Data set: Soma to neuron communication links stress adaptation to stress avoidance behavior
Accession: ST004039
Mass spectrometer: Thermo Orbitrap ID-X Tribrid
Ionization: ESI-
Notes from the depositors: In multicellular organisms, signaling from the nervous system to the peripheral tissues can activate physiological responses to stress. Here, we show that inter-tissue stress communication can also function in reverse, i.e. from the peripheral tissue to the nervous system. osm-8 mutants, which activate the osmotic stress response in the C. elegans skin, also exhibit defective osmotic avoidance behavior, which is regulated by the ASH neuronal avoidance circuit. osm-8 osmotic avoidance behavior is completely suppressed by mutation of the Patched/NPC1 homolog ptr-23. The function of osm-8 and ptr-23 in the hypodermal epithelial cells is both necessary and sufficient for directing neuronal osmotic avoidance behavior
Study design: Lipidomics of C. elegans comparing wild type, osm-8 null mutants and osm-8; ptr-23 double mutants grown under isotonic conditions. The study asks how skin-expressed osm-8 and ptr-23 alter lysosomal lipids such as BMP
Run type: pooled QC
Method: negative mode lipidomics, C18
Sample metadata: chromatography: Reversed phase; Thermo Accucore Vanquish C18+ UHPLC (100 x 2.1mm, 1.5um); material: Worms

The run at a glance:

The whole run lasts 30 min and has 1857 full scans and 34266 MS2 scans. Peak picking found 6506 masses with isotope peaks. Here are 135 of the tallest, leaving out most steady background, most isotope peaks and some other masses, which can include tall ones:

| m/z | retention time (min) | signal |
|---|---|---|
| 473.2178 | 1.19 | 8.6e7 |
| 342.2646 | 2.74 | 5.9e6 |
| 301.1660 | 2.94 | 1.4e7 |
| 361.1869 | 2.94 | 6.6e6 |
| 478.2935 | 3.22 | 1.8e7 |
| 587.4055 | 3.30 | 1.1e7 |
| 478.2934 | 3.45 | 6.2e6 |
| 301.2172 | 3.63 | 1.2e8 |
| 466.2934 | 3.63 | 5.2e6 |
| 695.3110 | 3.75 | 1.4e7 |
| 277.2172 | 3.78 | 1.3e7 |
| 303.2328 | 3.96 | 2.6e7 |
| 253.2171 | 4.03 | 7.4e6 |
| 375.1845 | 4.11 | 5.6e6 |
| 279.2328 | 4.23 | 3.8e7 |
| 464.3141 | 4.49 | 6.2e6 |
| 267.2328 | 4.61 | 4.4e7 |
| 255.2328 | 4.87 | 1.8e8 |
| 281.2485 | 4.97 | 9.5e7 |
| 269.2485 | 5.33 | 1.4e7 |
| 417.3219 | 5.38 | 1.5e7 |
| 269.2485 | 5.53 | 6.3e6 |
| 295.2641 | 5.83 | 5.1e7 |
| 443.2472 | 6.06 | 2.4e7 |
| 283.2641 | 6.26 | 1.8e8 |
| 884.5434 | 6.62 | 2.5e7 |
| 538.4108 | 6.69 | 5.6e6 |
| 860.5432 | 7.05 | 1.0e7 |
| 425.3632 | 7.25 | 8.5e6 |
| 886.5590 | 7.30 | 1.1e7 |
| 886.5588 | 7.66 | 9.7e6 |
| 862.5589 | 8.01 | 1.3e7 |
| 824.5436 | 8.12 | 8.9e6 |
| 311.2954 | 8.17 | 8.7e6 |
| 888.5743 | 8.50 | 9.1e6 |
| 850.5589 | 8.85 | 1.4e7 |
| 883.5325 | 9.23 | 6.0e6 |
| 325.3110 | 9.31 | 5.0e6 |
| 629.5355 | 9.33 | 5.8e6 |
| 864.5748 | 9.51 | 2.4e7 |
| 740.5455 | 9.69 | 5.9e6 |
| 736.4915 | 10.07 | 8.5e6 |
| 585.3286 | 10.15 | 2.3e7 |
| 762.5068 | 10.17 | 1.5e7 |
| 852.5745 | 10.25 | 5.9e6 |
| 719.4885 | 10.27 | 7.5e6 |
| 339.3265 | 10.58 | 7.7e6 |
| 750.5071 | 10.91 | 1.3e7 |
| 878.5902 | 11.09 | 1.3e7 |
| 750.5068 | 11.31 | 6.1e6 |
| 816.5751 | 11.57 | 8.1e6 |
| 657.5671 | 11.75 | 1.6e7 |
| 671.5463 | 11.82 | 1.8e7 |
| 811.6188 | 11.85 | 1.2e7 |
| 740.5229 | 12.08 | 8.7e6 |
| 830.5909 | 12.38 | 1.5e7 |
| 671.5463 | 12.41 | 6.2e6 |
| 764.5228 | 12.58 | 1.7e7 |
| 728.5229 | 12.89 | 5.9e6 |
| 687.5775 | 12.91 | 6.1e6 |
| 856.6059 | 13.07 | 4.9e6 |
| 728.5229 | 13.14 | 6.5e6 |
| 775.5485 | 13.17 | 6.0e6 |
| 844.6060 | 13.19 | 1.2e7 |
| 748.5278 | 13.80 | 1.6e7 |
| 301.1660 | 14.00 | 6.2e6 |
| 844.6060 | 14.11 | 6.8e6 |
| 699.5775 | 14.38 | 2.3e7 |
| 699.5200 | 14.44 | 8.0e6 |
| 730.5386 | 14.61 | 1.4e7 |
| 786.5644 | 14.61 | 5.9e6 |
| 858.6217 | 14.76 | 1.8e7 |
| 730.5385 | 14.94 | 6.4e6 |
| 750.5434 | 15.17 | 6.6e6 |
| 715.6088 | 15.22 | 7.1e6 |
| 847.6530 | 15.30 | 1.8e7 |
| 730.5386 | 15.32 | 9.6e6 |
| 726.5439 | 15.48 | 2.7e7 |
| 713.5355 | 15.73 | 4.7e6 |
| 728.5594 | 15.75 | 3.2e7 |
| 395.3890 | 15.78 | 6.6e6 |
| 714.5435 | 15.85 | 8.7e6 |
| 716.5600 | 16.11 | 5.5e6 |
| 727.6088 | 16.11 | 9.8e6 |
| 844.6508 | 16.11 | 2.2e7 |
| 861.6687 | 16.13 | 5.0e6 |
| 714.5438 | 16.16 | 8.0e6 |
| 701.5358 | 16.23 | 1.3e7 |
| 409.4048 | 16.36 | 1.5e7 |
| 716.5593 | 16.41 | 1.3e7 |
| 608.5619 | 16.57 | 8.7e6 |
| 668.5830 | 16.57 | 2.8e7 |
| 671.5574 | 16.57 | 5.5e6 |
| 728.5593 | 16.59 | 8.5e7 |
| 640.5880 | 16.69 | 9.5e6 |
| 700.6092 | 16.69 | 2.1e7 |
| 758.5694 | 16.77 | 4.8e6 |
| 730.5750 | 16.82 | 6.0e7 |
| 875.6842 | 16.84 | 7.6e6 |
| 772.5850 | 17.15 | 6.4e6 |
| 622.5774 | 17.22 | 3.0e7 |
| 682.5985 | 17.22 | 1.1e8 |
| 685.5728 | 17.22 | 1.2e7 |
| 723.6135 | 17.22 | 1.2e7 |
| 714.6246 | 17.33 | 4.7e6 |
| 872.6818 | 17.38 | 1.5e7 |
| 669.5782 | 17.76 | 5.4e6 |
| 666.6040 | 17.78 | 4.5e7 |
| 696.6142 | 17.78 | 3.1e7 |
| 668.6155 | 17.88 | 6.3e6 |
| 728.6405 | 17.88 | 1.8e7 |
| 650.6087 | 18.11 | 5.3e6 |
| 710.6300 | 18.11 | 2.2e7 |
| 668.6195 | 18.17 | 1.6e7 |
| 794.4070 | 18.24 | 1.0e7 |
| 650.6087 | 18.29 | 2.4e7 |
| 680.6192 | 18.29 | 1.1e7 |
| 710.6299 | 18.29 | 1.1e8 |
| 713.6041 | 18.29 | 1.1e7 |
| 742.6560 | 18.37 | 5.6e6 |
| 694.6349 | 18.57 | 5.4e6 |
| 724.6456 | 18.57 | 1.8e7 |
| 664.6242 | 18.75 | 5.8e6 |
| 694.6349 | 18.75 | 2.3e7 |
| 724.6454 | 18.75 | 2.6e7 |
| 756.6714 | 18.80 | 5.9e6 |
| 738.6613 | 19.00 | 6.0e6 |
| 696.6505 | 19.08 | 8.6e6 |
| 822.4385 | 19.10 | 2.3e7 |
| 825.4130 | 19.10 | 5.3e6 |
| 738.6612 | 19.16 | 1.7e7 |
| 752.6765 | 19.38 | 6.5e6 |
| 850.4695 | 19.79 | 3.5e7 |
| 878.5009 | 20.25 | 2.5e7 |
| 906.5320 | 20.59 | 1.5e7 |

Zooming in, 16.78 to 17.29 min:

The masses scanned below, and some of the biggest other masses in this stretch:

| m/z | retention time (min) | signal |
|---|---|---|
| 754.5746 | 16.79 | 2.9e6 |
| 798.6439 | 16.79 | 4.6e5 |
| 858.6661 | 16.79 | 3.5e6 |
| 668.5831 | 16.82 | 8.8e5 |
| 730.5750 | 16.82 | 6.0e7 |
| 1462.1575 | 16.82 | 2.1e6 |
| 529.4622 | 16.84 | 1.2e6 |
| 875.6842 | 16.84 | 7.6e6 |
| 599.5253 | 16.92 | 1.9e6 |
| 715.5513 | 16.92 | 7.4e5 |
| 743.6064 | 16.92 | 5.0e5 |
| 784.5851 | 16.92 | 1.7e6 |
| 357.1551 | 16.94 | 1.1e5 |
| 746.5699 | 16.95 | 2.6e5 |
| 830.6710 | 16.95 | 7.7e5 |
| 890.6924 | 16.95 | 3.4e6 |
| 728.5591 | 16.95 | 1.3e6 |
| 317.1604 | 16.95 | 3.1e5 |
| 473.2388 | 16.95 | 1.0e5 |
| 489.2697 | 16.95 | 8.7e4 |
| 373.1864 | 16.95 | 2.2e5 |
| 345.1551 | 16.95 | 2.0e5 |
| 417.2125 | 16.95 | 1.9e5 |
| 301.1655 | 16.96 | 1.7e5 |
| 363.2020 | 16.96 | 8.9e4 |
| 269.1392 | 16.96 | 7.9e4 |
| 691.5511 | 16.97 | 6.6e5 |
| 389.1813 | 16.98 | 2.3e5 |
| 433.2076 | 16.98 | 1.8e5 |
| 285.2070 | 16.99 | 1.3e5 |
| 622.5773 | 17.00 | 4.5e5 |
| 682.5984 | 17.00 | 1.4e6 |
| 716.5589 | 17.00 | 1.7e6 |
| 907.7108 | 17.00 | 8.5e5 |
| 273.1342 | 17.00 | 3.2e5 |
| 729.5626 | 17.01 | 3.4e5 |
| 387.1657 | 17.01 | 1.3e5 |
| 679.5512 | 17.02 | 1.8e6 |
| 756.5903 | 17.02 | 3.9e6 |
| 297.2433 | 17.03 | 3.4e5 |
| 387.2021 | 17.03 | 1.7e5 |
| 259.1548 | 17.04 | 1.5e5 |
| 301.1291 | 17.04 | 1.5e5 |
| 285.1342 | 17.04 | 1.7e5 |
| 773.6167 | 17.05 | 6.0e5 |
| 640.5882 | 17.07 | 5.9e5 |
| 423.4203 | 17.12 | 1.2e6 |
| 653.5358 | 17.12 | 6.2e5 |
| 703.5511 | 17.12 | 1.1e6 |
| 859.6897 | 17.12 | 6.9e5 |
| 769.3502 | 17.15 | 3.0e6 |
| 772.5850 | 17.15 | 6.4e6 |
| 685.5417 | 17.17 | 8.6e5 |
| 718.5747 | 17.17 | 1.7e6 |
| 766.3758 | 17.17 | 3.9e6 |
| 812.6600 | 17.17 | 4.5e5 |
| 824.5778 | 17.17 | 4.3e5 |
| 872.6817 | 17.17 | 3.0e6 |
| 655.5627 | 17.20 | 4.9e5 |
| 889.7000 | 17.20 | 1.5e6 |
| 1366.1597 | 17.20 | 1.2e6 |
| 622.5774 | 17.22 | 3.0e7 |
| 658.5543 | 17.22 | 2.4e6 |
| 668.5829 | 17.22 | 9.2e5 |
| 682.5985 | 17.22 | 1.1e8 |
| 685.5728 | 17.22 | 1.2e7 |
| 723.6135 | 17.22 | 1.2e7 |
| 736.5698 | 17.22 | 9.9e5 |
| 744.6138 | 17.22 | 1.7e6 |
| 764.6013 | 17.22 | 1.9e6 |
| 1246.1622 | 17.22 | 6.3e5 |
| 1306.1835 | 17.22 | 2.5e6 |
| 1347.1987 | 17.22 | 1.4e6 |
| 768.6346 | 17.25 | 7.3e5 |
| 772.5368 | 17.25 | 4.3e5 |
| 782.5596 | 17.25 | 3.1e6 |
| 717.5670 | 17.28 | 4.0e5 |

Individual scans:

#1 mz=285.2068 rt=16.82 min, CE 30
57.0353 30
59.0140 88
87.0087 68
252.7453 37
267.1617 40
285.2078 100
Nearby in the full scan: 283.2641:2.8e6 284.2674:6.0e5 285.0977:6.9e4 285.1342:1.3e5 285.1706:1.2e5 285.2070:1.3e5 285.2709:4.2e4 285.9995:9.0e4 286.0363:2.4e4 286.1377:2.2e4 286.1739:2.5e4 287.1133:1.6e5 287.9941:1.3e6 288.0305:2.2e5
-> Fragment formulas: 87.0087 C3H3O3-, 59.0140 C2H3O2-. The ion is C16H29O4-. Estimated probability 0.99.

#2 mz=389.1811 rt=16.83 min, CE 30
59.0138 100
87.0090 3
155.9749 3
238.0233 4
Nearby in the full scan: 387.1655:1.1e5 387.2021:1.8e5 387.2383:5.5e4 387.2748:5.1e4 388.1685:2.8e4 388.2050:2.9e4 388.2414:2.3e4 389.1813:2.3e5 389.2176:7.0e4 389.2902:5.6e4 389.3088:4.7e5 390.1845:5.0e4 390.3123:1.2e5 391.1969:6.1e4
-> The ion is C18H29O9-. Estimated probability 0.93.

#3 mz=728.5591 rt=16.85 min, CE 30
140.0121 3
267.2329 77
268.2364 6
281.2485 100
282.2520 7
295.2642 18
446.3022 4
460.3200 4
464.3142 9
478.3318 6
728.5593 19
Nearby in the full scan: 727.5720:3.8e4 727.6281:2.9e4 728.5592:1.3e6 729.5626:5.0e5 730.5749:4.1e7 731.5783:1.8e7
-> Assigned product ions: 295.2642 C19H35O2-, 281.2485 C18H33O2-, 267.2329 C17H31O2-. C41H79NO7P-; most likely C41H80NO7P as [M-H]-. No structure assigned. Estimated probability 0.99. Class: Glycerophospholipids.

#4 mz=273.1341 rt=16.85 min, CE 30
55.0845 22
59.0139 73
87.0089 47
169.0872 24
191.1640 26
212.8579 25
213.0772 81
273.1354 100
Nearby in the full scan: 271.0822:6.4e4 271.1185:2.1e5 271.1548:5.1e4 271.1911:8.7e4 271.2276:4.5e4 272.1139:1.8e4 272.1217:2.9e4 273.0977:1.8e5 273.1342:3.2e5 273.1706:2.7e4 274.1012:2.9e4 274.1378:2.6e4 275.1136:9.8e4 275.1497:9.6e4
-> The ion is C13H21O6-. Estimated probability 1.00.

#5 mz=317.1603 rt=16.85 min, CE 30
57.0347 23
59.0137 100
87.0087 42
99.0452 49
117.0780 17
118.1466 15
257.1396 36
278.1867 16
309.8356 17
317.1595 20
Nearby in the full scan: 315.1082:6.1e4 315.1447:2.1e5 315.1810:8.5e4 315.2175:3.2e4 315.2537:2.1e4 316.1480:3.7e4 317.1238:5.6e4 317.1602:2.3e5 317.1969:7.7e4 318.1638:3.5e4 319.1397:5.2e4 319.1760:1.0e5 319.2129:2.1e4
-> Assigned ions: 257.1396 C13H21O5-, 99.0452 C5H7O2-, 87.0087 C3H3O3-, 59.0137 C2H3O2-. The ion is C15H25O7-. Estimated probability 0.92.

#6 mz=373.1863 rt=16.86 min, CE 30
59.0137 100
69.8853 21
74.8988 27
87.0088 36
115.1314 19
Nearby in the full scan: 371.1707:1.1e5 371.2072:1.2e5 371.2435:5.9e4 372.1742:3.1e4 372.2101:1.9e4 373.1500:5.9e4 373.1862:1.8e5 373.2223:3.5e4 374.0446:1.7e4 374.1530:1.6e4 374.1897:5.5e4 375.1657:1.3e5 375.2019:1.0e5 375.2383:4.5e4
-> The ion is C18H29O8-. Estimated probability 0.93.

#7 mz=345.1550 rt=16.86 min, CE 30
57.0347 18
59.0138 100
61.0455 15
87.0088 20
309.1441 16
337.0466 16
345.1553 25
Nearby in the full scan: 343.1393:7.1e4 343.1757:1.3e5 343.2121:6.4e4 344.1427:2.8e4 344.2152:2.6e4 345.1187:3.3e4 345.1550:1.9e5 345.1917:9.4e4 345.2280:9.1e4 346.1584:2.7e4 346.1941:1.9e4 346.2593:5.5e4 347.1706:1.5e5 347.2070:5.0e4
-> Fragments: 87.0088 C3H3O3-, 59.0138 C2H3O2-, 57.0347 C3H5O-. The ion is C16H25O8-. Estimated probability 0.97.

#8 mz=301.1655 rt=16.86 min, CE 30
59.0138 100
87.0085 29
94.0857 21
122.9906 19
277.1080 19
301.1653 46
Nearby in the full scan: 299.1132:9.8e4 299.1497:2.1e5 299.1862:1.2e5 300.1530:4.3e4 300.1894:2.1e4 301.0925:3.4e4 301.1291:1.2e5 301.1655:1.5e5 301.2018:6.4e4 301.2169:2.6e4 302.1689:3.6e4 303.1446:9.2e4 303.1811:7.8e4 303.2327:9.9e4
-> Assigned product ions: 87.0085 C3H3O3-, 59.0138 C2H3O2-. The ion is C15H25O6-. Estimated probability 0.97.

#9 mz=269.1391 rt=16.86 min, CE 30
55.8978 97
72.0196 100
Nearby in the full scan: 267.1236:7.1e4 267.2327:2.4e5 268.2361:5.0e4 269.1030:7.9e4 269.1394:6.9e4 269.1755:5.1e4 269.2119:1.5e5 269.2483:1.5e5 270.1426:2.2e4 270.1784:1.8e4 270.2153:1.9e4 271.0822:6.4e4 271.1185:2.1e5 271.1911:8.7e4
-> The ion is C14H21O5-. This scan alone may not settle the call. The spectrum may be mixed.

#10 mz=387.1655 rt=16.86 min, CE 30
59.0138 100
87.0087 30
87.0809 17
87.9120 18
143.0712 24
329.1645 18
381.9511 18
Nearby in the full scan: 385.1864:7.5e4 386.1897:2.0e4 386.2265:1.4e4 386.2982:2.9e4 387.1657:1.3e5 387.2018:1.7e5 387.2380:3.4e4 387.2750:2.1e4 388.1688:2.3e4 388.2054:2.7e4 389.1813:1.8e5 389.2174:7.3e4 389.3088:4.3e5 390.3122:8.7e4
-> The ion is C18H27O9-. Estimated probability 0.99.

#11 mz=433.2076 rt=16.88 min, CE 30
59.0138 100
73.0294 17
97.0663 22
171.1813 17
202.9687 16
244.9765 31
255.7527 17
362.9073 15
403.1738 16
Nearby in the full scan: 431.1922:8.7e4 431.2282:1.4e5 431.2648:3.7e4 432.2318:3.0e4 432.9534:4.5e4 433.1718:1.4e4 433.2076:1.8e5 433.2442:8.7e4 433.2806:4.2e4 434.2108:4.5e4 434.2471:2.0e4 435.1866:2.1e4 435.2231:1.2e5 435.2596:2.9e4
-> Ion formula probably C20H33O10-. This scan alone may not settle the call. Estimated probability 0.83. The spectrum may be mixed.

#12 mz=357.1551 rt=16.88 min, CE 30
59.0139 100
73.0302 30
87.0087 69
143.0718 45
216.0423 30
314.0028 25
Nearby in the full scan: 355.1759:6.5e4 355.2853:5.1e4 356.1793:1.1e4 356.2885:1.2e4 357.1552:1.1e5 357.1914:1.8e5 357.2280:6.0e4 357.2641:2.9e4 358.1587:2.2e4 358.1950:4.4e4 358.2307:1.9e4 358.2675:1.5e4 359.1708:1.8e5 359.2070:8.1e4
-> Peaks explained: 87.0087 C3H3O3-, 59.0139 C2H3O2-. The ion is C17H25O8-. Estimated probability 0.98.

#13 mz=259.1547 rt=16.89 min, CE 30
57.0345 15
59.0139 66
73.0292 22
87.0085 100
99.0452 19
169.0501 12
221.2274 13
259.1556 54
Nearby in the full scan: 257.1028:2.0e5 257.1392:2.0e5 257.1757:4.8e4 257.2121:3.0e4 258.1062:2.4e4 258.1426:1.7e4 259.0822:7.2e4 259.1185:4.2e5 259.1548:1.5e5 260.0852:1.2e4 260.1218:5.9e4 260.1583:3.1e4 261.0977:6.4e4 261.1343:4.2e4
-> The ion is C13H23O5-. Estimated probability 1.00.

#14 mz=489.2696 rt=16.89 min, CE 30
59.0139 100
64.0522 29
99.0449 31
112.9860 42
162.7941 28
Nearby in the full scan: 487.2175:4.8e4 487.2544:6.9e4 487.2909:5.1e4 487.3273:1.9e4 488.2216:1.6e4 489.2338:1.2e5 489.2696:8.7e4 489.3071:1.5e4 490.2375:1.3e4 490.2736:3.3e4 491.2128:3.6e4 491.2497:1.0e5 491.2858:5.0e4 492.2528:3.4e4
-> Ion formula probably C24H41O10-. This ion alone may not settle the call. Estimated probability 0.67. The spectrum may be mixed.

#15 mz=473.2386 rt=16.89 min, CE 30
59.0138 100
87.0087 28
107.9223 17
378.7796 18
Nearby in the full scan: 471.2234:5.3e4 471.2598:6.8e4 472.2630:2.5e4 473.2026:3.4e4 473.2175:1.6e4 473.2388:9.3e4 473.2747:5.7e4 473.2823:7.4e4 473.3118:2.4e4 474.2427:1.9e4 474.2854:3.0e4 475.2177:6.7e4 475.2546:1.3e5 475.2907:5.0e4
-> Ion formula probably C23H37O10-. This ion alone may not settle the call. Estimated probability 0.83. The spectrum may be mixed.

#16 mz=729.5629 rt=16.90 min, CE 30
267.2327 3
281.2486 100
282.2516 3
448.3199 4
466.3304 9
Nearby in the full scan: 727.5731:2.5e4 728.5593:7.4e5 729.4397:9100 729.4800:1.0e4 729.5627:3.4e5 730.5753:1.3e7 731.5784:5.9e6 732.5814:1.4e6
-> Probably PE O-36:2, C41H80NO7P, as [M-H]-. The selected precursor is its M+1 isotope peak. Estimated probability 0.79.

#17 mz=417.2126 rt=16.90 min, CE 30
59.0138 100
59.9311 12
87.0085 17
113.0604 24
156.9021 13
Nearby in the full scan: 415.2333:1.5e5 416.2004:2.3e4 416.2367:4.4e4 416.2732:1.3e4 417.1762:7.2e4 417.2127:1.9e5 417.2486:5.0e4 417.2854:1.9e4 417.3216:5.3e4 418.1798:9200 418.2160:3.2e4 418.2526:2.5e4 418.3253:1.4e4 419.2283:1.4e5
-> Ion formula probably C20H33O9-. Estimated probability 0.72. The spectrum may be mixed.

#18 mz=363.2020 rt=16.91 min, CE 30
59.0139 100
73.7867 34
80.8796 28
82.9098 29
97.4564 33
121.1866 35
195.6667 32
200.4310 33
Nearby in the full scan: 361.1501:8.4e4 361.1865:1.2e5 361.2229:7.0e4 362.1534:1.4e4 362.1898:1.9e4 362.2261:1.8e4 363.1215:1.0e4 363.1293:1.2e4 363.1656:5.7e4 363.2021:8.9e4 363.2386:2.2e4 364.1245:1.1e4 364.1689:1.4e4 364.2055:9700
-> Ion formula probably C17H31O8-. Much of the strong signal is not assigned to this ion. The spectrum may be mixed.

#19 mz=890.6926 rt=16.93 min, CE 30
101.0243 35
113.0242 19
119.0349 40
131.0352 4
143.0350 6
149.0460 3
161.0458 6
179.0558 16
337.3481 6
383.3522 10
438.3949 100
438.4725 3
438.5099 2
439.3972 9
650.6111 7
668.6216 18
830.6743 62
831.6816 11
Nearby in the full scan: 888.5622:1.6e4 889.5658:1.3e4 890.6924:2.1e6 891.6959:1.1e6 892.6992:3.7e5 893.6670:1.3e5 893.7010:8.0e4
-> Peaks explained: 830.6743 C47H92NO10-, 668.6216 C41H82NO5-, 438.3949 C27H52NO3-, 119.0349 C4H7O4-, 113.0242 C5H5O3-, 101.0243 C4H5O3-. C49H96NO12-; most likely C47H93NO10 as [M+CH3COO]-. No structure assigned. Estimated probability 0.98.

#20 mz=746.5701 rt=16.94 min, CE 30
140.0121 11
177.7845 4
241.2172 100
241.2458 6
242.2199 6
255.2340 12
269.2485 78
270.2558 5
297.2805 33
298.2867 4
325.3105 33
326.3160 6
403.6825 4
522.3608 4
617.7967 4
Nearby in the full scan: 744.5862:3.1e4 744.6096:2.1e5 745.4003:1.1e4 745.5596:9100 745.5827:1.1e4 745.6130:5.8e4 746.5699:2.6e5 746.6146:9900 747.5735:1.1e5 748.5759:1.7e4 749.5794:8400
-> Peaks explained: 325.3105 C21H41O2-, 297.2805 C19H37O2-, 269.2485 C17H33O2-, 241.2172 C15H29O2-, 140.0121 C2H7NO4P-. Lipid: PE 36:0 (C41H82NO8P, [M-H]-). Sum composition; the individual chains are not resolved.

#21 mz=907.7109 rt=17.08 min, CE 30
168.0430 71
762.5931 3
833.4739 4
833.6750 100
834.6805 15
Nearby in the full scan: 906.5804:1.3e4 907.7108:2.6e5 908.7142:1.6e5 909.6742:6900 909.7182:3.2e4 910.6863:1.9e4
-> C49H100N2O10P-; most likely C47H97N2O8P as [M+CH3COO]-. No structure assigned. Estimated probability 0.75. Class: Sphingolipids.

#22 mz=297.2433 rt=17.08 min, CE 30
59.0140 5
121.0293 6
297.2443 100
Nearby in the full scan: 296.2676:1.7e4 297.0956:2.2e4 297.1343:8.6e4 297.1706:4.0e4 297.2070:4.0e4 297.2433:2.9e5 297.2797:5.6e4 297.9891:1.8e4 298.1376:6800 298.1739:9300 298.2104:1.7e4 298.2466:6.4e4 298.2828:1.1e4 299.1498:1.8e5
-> Ion formula probably C18H33O3-. This scan alone may not settle the call.

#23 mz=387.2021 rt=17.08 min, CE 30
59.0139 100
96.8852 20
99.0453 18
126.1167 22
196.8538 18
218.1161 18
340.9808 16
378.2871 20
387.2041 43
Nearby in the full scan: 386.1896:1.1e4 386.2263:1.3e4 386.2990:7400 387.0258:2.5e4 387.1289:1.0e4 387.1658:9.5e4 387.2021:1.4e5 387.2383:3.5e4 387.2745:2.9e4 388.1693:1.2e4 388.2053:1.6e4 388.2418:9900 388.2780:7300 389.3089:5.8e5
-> Ion formula probably C19H31O8-. This scan alone may not settle the call. Estimated probability 0.88. The spectrum may be mixed.

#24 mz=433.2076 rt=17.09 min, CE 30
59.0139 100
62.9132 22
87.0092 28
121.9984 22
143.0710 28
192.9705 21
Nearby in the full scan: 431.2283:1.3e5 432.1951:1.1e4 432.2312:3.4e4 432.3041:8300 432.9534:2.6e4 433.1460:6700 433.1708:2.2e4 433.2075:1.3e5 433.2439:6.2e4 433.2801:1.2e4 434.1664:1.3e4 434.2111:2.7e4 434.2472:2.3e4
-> Assigned ions: 143.0710 C7H11O3-, 87.0092 C3H3O3-, 59.0139 C2H3O2-. Ion formula probably C20H33O10-. Estimated probability 0.68. The spectrum may be mixed.

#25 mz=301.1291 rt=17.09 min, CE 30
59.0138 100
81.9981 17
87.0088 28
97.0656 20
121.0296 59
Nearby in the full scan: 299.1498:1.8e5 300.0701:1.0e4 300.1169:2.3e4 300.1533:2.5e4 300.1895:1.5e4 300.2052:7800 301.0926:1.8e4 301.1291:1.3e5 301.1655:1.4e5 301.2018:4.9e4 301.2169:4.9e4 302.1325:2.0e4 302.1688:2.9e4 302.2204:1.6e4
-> Assigned ions: 121.0296 C7H5O2-, 97.0656 C6H9O-, 87.0088 C3H3O3-, 59.0138 C2H3O2-. Ion formula probably C14H21O7-. Estimated probability 0.68. The spectrum may be mixed.

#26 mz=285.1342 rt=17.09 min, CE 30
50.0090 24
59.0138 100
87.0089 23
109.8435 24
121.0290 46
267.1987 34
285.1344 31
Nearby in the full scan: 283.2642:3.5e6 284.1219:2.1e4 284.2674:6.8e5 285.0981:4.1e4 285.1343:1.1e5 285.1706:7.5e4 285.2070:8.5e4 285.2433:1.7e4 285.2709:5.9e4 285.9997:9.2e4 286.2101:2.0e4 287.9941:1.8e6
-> Fragment formulas: 121.0290 C7H5O2-, 87.0089 C3H3O3-, 59.0138 C2H3O2-. Ion formula probably C14H21O6-. Estimated probability 0.57. The spectrum may be mixed.

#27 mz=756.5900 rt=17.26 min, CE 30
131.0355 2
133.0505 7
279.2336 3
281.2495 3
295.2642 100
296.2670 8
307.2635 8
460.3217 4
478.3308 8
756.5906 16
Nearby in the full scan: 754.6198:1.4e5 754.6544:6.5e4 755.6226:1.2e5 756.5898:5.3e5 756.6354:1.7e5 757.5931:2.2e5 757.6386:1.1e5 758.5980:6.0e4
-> Fragment formulas: 478.3308 C24H49NO6P-, 295.2642 C19H35O2-. C43H83NO7P-; most likely C43H84NO7P as [M-H]-. No structure assigned. Estimated probability 0.98. Class: Glycerophospholipids.

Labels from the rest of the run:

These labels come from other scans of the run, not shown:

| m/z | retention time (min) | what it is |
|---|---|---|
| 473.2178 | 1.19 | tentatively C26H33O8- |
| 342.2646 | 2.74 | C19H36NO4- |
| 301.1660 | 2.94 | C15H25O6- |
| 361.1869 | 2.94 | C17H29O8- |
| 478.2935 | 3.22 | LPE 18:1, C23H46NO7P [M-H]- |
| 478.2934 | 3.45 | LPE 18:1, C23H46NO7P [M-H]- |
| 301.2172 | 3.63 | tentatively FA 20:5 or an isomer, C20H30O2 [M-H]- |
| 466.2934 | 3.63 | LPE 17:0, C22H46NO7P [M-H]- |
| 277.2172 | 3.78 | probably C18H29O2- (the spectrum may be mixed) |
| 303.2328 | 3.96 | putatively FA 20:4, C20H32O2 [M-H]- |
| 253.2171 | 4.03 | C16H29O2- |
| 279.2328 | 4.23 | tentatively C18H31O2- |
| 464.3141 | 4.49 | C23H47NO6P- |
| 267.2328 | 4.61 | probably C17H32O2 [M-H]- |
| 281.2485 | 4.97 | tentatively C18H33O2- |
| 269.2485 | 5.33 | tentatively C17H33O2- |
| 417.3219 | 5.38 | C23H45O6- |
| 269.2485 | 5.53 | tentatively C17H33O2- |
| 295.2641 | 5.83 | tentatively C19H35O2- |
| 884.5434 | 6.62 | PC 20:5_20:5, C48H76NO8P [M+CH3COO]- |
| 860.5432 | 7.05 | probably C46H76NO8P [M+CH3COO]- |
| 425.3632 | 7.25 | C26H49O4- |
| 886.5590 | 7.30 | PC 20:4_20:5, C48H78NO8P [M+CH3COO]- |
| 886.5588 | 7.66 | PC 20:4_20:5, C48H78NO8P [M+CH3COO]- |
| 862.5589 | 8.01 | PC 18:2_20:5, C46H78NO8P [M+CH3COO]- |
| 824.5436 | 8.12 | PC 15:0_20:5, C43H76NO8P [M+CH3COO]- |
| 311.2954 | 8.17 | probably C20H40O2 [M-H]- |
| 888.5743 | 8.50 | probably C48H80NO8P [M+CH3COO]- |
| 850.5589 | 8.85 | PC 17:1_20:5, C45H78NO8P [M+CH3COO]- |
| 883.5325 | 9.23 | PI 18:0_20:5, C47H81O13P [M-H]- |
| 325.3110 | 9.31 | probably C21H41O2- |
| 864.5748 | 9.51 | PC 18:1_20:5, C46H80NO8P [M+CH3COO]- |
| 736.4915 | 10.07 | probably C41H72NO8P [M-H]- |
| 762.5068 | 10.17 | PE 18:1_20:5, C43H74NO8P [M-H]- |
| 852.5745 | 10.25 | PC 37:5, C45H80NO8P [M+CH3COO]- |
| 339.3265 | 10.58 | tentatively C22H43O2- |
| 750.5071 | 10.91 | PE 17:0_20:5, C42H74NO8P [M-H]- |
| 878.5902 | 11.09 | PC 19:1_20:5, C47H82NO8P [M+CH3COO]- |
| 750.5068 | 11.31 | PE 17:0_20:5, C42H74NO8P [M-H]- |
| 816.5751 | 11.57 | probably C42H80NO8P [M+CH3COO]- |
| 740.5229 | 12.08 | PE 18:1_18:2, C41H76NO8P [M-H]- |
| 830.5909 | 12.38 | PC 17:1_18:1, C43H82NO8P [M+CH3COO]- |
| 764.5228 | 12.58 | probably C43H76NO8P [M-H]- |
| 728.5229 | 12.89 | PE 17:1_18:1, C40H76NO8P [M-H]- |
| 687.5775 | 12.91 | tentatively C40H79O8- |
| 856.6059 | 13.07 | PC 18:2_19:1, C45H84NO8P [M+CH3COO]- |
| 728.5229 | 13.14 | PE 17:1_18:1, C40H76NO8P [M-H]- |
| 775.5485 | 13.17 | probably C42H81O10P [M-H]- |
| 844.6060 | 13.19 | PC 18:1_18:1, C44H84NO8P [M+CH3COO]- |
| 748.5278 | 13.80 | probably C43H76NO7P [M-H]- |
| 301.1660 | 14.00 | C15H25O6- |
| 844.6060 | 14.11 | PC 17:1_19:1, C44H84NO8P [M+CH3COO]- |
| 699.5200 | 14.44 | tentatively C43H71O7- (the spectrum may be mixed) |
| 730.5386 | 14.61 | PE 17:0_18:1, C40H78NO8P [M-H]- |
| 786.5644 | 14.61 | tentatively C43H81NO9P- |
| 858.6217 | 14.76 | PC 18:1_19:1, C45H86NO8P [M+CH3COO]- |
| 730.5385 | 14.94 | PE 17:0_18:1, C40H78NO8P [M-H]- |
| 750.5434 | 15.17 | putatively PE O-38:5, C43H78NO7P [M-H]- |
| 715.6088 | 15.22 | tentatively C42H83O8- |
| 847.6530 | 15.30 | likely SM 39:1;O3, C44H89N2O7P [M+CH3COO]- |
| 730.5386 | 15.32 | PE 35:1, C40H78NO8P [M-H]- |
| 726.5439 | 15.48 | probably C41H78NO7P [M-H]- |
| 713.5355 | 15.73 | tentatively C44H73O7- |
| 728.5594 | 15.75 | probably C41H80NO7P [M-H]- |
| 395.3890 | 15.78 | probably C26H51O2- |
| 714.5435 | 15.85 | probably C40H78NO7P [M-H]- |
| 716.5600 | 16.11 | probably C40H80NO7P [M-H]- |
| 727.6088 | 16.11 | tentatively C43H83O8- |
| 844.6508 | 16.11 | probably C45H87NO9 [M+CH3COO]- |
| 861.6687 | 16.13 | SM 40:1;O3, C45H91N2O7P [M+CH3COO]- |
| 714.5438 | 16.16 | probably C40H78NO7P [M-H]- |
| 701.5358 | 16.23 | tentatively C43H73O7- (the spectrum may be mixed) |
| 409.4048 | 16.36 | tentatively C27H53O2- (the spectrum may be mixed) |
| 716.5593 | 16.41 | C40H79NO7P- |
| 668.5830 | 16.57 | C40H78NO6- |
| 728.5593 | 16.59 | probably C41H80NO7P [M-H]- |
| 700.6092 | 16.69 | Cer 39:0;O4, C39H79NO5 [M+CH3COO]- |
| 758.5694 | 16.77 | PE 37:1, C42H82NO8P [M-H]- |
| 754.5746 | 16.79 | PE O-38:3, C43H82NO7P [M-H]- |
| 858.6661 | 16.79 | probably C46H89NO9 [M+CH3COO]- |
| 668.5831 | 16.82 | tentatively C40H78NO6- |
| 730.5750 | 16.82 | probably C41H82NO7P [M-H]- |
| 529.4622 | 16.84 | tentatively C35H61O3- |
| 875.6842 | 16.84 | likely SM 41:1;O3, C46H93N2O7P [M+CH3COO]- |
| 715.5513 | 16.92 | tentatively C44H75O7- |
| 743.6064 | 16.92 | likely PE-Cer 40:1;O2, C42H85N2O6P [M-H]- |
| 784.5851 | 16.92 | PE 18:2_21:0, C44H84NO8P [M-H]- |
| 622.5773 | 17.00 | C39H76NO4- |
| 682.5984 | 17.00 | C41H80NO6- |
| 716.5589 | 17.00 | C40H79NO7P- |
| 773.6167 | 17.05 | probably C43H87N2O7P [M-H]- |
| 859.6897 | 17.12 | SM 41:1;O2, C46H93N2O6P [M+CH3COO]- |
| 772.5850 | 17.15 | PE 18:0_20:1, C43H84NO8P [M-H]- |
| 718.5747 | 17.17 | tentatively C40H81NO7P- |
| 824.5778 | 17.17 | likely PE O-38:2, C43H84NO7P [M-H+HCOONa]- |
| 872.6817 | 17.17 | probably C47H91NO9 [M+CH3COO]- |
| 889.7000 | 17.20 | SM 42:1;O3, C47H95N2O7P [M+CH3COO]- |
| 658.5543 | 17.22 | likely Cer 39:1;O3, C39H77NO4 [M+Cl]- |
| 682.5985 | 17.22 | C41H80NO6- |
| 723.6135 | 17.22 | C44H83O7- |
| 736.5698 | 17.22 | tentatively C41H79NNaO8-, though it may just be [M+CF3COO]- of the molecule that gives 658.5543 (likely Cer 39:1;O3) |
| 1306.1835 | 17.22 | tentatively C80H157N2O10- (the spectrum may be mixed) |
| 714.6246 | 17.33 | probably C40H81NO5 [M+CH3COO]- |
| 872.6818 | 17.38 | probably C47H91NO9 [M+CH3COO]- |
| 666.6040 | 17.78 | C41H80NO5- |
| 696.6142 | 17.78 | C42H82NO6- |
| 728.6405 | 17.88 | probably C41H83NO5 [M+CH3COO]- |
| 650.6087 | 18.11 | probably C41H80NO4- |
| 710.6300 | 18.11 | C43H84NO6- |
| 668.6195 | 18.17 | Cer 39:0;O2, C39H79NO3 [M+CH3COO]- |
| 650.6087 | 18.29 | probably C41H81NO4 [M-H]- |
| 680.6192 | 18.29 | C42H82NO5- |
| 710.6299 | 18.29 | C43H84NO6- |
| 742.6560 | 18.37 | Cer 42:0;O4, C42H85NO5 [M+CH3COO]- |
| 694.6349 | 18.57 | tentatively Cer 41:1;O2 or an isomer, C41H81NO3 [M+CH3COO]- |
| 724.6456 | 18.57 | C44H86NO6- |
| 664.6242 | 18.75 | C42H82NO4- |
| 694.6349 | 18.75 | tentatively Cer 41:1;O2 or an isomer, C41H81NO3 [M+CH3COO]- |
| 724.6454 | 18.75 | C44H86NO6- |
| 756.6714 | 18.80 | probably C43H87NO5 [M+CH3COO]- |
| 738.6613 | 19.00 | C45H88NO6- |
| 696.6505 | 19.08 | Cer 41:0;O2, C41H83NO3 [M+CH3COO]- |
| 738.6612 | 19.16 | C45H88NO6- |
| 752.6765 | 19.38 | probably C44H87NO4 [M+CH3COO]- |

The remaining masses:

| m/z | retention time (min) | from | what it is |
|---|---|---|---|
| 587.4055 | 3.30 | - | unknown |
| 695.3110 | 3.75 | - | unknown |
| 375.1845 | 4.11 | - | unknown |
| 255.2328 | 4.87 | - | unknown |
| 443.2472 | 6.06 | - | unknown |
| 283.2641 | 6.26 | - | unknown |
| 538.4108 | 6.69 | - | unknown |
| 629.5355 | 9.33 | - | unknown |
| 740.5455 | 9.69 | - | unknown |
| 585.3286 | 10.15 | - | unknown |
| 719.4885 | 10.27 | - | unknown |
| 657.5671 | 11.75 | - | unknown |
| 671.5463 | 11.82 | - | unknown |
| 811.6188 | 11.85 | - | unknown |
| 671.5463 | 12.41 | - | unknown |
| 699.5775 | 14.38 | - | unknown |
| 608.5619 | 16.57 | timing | probably [M-H]- of the molecule that gives 668.5830 (C38H75NO4) |
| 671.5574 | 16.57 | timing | probably [M+NO3]- of the molecule that gives 668.5830 (C38H75NO4) |
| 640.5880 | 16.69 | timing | probably [M-H]- of the molecule that gives 700.6092 (Cer 39:0;O4) |
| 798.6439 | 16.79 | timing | probably [M-H]- of the molecule that gives 858.6661 (C46H89NO9) |
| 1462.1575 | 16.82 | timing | probably [2M-H]- of the molecule that gives 730.5750 (C41H82NO7P) |
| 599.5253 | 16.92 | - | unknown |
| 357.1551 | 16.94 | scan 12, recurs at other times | C17H25O8- (perhaps background, or a peak's tail) |
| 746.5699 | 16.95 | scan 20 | PE 36:0, C41H82NO8P [M-H]- |
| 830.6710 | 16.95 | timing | probably [M-H]- of the molecule that gives 890.6924 (C47H93NO10) |
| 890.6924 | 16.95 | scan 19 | probably C47H93NO10 [M+CH3COO]- |
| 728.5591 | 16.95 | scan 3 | probably C41H80NO7P [M-H]- |
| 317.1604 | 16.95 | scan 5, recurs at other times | C15H25O7- (perhaps background, or a peak's tail) |
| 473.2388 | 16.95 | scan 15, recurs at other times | tentatively C23H37O10- (the spectrum may be mixed) (perhaps background, or a peak's tail) |
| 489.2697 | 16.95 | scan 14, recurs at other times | tentatively C24H41O10- (the spectrum may be mixed) (perhaps background, or a peak's tail) |
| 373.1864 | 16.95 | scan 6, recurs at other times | C18H29O8- (perhaps background, or a peak's tail) |
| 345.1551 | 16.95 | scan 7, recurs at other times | C16H25O8- (perhaps background, or a peak's tail) |
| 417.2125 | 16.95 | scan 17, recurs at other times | tentatively C20H33O9- (the spectrum may be mixed) (perhaps background, or a peak's tail) |
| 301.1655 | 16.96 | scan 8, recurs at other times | C15H25O6- (perhaps background, or a peak's tail) |
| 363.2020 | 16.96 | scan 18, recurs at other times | tentatively C17H31O8- (the spectrum may be mixed) (perhaps background, or a peak's tail) |
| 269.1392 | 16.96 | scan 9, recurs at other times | probably C14H21O5- (the spectrum may be mixed) (perhaps background, or a peak's tail) |
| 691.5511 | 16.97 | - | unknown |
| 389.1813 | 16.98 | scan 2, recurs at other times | C18H29O9- (perhaps background, or a peak's tail) |
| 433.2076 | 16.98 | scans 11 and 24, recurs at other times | tentatively C20H33O10- (the spectrum may be mixed) (perhaps background, or a peak's tail) |
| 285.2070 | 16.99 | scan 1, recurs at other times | C16H29O4- (perhaps background, or a peak's tail) |
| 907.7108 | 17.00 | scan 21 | probably C47H97N2O8P [M+CH3COO]- |
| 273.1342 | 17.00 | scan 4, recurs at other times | C13H21O6- (perhaps background, or a peak's tail) |
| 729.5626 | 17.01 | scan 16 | perhaps an isotope peak of C41H79NO7P- |
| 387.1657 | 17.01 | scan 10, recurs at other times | C18H27O9- (perhaps background, or a peak's tail) |
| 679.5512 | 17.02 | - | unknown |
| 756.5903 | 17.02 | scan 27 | probably C43H84NO7P [M-H]- |
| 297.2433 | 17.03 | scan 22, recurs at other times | tentatively C18H33O3- (perhaps background, or a peak's tail) |
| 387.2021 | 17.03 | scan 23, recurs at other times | tentatively C19H31O8- (the spectrum may be mixed) (perhaps background, or a peak's tail) |
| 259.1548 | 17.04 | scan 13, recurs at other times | C13H23O5- (perhaps background, or a peak's tail) |
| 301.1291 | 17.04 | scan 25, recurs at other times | tentatively C14H21O7- (the spectrum may be mixed) (perhaps background, or a peak's tail) |
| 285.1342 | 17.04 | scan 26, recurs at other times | tentatively C14H21O6- (the spectrum may be mixed) (perhaps background, or a peak's tail) |
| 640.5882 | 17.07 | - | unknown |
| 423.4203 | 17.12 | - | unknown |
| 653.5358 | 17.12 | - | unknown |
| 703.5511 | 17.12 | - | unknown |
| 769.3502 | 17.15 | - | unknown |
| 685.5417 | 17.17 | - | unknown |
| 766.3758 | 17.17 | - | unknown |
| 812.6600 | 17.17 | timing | probably [M-H]- of the molecule that gives 872.6817 (C47H91NO9) |
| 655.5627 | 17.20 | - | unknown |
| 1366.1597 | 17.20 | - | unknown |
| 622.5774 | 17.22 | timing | probably [M-H]- of the molecule that gives 658.5543 (likely Cer 39:1;O3) |
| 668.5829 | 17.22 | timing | probably [M+HCOO]- of the molecule that gives 658.5543 (likely Cer 39:1;O3) |
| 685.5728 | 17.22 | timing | probably [M+NO3]- of the molecule that gives 658.5543 (likely Cer 39:1;O3) |
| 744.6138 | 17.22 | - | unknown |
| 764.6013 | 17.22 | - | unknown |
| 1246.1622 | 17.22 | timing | probably [2M-H]- of the molecule that gives 658.5543 (likely Cer 39:1;O3) |
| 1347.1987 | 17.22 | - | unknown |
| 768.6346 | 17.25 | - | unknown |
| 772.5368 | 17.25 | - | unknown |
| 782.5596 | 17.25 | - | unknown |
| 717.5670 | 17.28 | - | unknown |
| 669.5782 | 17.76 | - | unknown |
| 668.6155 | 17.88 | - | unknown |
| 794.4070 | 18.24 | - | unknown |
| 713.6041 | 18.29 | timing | probably [M+NO3]- of the molecule that gives 650.6087 (C41H81NO4) |
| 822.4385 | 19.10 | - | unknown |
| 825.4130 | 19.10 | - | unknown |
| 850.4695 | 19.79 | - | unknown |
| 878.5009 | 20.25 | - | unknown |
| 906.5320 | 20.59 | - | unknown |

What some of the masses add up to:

- At 16.57 min, 3 masses probably come from one molecule, C38H75NO4: 668.5830 [M+CH3COO]-, 608.5619 [M-H]- and 671.5574 [M+NO3]-.
- At 16.69 min, 2 masses probably come from one molecule, Cer 39:0;O4 (C39H79NO5): 700.6092 [M+CH3COO]- and 640.5880 [M-H]-.
- At 16.79 min, 2 masses probably come from one molecule, C46H89NO9: 858.6661 [M+CH3COO]- and 798.6439 [M-H]-.
- At 16.82 min, 2 masses probably come from one molecule, C41H82NO7P: 730.5750 [M-H]- and 1462.1575 [2M-H]-.
- At 16.95 min, 2 masses probably come from one molecule, C47H93NO10: 890.6924 [M+CH3COO]- and 830.6710 [M-H]-.
- At 17.17 min, 2 masses probably come from one molecule, C47H91NO9: 872.6817 [M+CH3COO]- and 812.6600 [M-H]-.
- At 17.22 min, 5 masses probably come from one molecule, likely Cer 39:1;O3 (C39H77NO4): 658.5543 [M+Cl]-, 622.5774 [M-H]-, 668.5829 [M+HCOO]-, 685.5728 [M+NO3]- and 1246.1622 [2M-H]-.
- At 18.29 min, 2 masses probably come from one molecule, C41H81NO4: 650.6087 [M-H]- and 713.6041 [M+NO3]-.